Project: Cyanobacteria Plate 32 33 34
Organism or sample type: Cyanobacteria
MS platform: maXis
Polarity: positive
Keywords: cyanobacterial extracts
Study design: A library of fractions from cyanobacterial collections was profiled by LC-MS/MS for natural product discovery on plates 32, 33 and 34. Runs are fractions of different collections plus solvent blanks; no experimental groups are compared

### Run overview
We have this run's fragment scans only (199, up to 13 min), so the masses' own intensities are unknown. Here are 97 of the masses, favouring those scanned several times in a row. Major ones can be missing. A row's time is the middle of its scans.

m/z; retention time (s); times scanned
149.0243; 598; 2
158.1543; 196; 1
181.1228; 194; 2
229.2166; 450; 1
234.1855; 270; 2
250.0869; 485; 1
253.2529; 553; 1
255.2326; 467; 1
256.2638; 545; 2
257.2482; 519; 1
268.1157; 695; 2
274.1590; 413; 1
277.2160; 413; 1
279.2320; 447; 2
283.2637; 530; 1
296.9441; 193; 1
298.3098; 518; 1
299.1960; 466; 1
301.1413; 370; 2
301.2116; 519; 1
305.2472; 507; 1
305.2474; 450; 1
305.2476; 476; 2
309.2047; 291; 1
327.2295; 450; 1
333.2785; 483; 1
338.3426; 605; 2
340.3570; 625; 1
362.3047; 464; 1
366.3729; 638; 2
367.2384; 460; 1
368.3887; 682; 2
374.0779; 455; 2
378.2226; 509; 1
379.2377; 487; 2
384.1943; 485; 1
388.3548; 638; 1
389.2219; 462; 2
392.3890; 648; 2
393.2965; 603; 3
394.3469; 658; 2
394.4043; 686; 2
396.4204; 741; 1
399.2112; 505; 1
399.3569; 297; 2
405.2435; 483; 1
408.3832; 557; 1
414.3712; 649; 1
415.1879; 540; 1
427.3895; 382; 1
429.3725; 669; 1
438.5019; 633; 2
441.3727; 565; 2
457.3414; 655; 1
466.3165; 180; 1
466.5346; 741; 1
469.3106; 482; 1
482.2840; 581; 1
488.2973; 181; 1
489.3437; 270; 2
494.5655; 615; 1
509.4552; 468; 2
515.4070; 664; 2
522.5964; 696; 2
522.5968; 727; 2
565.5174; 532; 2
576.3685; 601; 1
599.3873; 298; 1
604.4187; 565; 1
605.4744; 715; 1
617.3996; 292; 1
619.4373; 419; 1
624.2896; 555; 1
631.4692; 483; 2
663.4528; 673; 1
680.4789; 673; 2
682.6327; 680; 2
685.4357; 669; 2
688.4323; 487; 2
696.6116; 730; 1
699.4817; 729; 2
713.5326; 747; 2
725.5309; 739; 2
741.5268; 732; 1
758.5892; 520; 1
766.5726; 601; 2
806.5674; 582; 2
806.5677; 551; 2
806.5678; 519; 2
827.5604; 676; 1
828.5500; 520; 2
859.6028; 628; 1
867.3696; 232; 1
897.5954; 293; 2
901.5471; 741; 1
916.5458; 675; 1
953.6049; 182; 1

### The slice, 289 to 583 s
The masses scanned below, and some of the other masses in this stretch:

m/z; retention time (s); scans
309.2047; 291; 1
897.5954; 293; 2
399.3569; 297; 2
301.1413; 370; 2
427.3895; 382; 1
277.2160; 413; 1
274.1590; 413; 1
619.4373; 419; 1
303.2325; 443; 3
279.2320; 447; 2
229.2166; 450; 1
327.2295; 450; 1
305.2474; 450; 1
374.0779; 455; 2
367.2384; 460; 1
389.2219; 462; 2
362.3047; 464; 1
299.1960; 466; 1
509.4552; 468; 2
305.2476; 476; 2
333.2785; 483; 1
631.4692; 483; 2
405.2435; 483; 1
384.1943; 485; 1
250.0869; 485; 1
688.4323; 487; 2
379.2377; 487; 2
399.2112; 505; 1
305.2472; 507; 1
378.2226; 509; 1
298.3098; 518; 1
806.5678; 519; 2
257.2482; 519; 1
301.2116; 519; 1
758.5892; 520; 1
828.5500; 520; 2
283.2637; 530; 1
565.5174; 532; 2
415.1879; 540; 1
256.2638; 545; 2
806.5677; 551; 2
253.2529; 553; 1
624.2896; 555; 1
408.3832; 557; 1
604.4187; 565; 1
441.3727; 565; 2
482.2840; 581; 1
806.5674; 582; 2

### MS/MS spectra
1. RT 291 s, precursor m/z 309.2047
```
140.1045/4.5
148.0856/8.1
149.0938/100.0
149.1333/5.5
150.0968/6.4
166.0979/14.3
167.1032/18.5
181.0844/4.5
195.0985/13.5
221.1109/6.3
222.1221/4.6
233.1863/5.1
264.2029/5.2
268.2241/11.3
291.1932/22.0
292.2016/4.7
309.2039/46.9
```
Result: Precursor loses H2O to 291.1932. Formula candidates: C16H30NaO4+ 0.12.

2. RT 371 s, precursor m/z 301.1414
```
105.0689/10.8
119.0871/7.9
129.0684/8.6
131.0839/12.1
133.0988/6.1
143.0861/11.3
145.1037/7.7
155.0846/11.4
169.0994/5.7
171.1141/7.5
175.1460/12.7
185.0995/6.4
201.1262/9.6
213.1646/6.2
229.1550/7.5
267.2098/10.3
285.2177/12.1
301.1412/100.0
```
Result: Likely formula C16H22O4 ([M+Na]+, ion C16H22NaO4+). Confidence 0.97.
Fragment ions:
301.1412 C16H22NaO4+ precursor
229.1550 C14H22NaO+ loss of C2O3
155.0846 C12H11+
143.0861 C11H11+
105.0689 C8H9+

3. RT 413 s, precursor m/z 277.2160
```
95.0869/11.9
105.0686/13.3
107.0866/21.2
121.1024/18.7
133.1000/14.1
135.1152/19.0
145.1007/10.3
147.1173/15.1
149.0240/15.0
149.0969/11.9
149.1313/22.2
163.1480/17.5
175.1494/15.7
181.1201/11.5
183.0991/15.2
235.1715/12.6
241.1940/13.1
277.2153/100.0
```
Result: The ion is C18H29O2+. A better scan would help confirm this.

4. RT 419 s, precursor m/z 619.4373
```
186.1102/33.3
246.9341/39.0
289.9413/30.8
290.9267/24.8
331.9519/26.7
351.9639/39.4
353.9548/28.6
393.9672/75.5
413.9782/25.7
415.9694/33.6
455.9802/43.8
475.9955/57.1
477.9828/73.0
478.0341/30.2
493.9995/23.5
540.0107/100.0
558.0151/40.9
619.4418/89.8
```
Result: The ion is C31H64NaO10+. This ion alone may not settle the call. Some main peaks are unassigned, so the spectrum may be mixed.

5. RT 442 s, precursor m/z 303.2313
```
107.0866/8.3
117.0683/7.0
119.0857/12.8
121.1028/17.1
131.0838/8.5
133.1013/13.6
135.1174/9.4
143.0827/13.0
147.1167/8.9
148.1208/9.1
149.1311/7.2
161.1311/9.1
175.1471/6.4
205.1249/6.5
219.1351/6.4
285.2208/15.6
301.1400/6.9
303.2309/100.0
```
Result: The ion is C20H31O2+. A better scan would help confirm this.

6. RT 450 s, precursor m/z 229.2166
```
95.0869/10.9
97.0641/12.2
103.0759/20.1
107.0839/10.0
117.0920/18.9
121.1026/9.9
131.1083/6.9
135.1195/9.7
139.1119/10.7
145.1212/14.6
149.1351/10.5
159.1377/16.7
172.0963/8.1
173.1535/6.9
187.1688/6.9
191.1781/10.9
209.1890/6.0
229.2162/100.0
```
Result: Likely formula C14H28O2 ([M+H]+, ion C14H29O2+).

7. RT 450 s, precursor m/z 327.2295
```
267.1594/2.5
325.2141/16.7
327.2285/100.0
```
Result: Tentative composition C20H32NaO2+. A better scan would help confirm this.

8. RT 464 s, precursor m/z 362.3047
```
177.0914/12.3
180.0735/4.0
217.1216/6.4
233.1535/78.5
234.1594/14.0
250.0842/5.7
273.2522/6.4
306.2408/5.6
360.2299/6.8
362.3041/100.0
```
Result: Formula candidates: C23H40NO2+ 0.65. Top candidate: [M+H]+ of C23H39NO2. If C23H40NO2+: peaks explained: 306.2408 C19H32NO2+, 233.1535 C15H21O2+, 177.0914 C11H13O2+.

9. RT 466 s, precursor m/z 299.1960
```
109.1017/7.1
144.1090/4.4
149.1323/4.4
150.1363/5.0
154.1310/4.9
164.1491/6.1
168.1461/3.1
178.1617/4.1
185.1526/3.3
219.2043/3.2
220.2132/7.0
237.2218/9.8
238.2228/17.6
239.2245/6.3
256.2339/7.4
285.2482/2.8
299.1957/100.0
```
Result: Small ions: 149.1323 C11H17+, 109.1017 C8H13+.

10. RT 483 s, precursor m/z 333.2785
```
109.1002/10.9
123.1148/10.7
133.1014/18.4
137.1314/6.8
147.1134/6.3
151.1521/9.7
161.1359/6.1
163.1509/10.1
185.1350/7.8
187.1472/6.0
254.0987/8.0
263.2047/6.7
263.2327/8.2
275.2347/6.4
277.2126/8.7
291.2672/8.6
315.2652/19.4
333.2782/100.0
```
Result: Likely formula C22H36O2 ([M+H]+, ion C22H37O2+).

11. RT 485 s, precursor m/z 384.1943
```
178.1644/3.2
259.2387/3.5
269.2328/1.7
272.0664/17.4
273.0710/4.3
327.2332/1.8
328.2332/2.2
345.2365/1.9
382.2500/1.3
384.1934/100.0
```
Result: Tentatively Octocrylene, CCCCC(CC)COC(=O)C(C#N)=C(c1ccccc1)c1ccccc1 (C24H27NO2, [M+Na]+). Confidence 0.58.
Fragment ions:
384.1934 C24H27NNaO2+ precursor
272.0664 C16H11NNaO2+
Candidates for C24H27NO2 [M+Na]+, with the chance of each:
Octocrylene, CCCCC(CC)COC(=O)C(C#N)=C(c1ccccc1)c1ccccc1 (0.58)
none of these (0.42)

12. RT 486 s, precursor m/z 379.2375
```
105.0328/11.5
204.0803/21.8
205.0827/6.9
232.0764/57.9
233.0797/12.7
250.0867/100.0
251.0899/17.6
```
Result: Appears at about the same time as scan 11, and the two masses fit one molecule, C24H27NO2, as [M+Na]+ there and [M+NH4]+ here. Octocrylene, CCCCC(CC)COC(=O)C(C#N)=C(c1ccccc1)c1ccccc1; C24H27NO2, [M+NH4]+. No standard was run. Confidence 0.92.
Fragment ions:
250.0867 C16H12NO2+ (piece *OC(=O)C(C#N)=C(c1ccccc1)c1ccccc1)
204.0803 C15H10N+ (piece *C(C#N)=C(c1ccccc1)c1ccccc1)
105.0328 C7H5O+
Candidates for C24H27NO2 [M+NH4]+, with the chance of each:
Octocrylene, CCCCC(CC)COC(=O)C(C#N)=C(c1ccccc1)c1ccccc1 (0.92)
none of these (0.08)

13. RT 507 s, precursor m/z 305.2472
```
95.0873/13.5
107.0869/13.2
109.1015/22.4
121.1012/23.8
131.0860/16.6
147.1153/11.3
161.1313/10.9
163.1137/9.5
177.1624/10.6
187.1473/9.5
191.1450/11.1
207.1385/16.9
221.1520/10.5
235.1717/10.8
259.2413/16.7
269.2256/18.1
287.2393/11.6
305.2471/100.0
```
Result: The ion is C20H33O2+. Confidence 1.00.
Fragment ions:
305.2471 C20H33O2+ precursor
269.2256 C20H29+ loss of 2 H2O
259.2413 C19H31+ loss of CH2O2
221.1520 C14H21O2+ loss of C6H12
207.1385 C13H19O2+ loss of C7H14
187.1473 C14H19+
161.1313 C12H17+
131.0860 C10H11+
121.1012 C9H13+
109.1015 C8H13+

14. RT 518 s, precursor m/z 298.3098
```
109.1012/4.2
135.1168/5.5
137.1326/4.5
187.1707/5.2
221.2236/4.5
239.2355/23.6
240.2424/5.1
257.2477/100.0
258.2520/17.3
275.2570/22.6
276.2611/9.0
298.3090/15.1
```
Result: Tentative composition C19H40NO+. Some main peaks are unassigned, so the spectrum may be mixed.

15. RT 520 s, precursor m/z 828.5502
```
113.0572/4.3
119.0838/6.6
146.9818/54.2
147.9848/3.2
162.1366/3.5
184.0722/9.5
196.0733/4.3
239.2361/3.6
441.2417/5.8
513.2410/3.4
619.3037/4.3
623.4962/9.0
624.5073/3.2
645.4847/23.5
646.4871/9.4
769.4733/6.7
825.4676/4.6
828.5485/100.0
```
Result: The ion is C46H80NNaO8P+. Confidence 0.98. Class: Glycerophospholipids.
Fragment ions:
828.5485 C46H80NNaO8P+ precursor
769.4733 C43H71NaO8P+ loss of C3H9N
239.2361 C16H31O+
146.9818 C2H5NaO4P+
113.0572 C4H10NaO2+

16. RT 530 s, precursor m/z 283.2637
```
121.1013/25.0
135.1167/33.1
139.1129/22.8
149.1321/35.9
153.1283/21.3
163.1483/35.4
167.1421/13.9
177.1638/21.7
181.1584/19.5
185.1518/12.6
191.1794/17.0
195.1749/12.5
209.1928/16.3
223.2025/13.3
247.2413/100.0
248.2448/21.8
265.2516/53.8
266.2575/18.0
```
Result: Likely formula C18H34O2 ([M+H]+, ion C18H35O2+). Confidence 0.82. Class: Fatty Acyls.
Fragment ions:
265.2516 C18H33O+ loss of H2O
247.2413 C18H31+ loss of 2 H2O
195.1749 C13H23O+ loss of C5H12O
181.1584 C12H21O+
167.1421 C11H19O+
153.1283 C10H17O+
149.1321 C11H17+
135.1167 C10H15+
121.1013 C9H13+

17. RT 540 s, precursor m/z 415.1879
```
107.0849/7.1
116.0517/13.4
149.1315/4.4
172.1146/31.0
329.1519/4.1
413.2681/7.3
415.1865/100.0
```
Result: Likely formula C18H36N2OS3 ([M+Na]+, ion C18H36N2NaOS3+). This ion alone may not settle the call. Confidence 0.78.
Fragment ions:
415.1865 C18H36N2NaOS3+ precursor
172.1146 C9H18NS+
149.1315 C11H17+
116.0517 C5H10NS+
107.0849 C8H11+

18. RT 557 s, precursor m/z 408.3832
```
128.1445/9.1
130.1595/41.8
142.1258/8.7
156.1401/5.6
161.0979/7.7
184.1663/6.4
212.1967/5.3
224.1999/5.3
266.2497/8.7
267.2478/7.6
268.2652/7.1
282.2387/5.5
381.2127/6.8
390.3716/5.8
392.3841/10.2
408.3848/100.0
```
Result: Tentative composition C26H50NO2+.

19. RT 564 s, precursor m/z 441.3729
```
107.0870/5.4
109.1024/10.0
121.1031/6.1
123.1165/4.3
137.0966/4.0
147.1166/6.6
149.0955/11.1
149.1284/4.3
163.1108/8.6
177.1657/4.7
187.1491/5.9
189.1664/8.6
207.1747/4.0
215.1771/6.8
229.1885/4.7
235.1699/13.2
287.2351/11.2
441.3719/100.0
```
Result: Likely 11-oxo-alpha-amyrin, CC1CCC2(C)CCC3(C)C(=CC(=O)C4C5(C)CCC(O)C(C)(C)C5CCC43C)C2C1C or a close isomer (C30H48O2, [M+H]+). Confidence 0.72. Class: Prenol lipids.
Fragment ions:
441.3719 C30H49O2+ precursor
287.2351 C20H31O+
235.1699 C15H23O2+
207.1747 C14H23O+
187.1491 C14H19+
163.1108 C11H15O+
149.0955 C10H13O+
147.1166 C11H15+
137.0966 C9H13O+
123.1165 C9H15+
Candidates for C30H48O2 [M+H]+, with the chance of each:
11-oxo-alpha-amyrin, CC1CCC2(C)CCC3(C)C(=CC(=O)C4C5(C)CCC(O)C(C)(C)C5CCC43C)C2C1C (0.40)
11-oxo-beta-amyrin, CC1(C)CCC2(C)CCC3(C)C(=CC(=O)C4C5(C)CCC(O)C(C)(C)C5CCC43C)C2C1 (0.15)
none of these (0.45)

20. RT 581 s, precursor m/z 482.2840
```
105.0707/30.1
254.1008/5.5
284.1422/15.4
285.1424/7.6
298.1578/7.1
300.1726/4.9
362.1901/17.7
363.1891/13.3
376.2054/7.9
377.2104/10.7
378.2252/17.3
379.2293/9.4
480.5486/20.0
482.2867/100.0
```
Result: Tentatively N,4-bis(1-phenylethyl)-N-[4-(1-phenylethyl)phenyl]aniline, CC(c1ccccc1)c1ccc(N(c2ccc(C(C)c3ccccc3)cc2)C(C)c2ccccc2)cc1 or a related isomer (C36H35N, [M+H]+). Confidence 0.50.
Fragment ions:
482.2867 C36H36N+ precursor
379.2293 C28H29N+•
376.2054 C28H26N+
362.1901 C27H24N+
300.1726 C22H22N+
298.1578 C22H20N+
284.1422 C21H18N+
105.0707 C8H9+
Candidates for C36H35N [M+H]+, with the chance of each:
N,4-bis(1-phenylethyl)-N-[4-(1-phenylethyl)phenyl]aniline, CC(c1ccccc1)c1ccc(N(c2ccc(C(C)c3ccccc3)cc2)C(C)c2ccccc2)cc1 (0.34)
none of these (0.66)

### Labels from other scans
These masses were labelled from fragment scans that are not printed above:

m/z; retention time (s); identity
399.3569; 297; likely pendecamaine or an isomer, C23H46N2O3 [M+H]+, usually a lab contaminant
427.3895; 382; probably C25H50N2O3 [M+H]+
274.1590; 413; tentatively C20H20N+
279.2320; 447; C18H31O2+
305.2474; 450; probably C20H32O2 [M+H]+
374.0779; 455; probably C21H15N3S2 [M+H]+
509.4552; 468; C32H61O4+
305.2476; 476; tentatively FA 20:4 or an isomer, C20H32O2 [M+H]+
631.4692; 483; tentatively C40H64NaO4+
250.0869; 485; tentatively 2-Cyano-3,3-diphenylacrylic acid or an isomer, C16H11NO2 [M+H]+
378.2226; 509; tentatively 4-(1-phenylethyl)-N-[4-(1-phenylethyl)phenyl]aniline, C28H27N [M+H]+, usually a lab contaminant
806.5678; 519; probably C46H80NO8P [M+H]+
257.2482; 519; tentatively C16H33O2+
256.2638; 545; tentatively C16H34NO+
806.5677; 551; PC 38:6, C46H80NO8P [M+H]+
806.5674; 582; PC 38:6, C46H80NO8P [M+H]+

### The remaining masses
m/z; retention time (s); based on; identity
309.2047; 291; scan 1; unknown
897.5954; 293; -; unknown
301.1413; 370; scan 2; probably C16H22O4 [M+Na]+
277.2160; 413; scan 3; probably C18H29O2+
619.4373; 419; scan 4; probably C31H64NaO10+ (the spectrum may be mixed)
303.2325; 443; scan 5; probably C20H31O2+
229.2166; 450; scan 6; probably C14H28O2 [M+H]+
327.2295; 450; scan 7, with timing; probably [M+Na]+ of the molecule that gives 305.2474 (C20H32O2)
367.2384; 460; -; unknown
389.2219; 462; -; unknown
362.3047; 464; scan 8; unknown
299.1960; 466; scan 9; unknown
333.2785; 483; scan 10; probably C22H36O2 [M+H]+
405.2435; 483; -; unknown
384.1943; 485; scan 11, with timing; probably [M+Na]+ of the molecule that gives 379.2377 (Octocrylene), usually a lab contaminant
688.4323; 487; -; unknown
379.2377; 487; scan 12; Octocrylene, C24H27NO2 [M+NH4]+, usually a lab contaminant
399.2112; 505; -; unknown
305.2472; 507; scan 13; C20H33O2+
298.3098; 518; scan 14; tentatively C19H40NO+ (the spectrum may be mixed)
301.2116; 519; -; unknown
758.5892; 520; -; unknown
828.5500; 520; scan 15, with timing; probably [M+Na]+ of the molecule that gives 806.5678 (C46H80NO8P)
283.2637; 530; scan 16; probably C18H34O2 [M+H]+
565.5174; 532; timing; probably [2M+H]+ of the molecule that gives 283.2637 (C18H34O2)
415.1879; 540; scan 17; probably C18H36N2OS3 [M+Na]+
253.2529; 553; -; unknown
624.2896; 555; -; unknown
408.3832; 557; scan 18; tentatively C26H50NO2+
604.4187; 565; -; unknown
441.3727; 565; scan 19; likely 11-oxo-alpha-amyrin or an isomer, C30H48O2 [M+H]+
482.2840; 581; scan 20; tentatively N,4-bis(1-phenylethyl)-N-[4-(1-phenylethyl)phenyl]aniline or an isomer, C36H35N [M+H]+, usually a lab contaminant

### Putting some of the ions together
- At 450 s, 2 masses probably come from one molecule, C20H32O2: 305.2474 [M+H]+ and 327.2295 [M+Na]+.
- At 487 s, 2 masses probably come from one molecule, Octocrylene (C24H27NO2), usually a lab contaminant: 379.2377 [M+NH4]+ and 384.1943 [M+Na]+.
- At 519 s, 2 masses probably come from one molecule, C46H80NO8P: 806.5678 [M+H]+ and 828.5500 [M+Na]+.
- At 530 s, 2 masses probably come from one molecule, C18H34O2: 283.2637 [M+H]+ and 565.5174 [2M+H]+.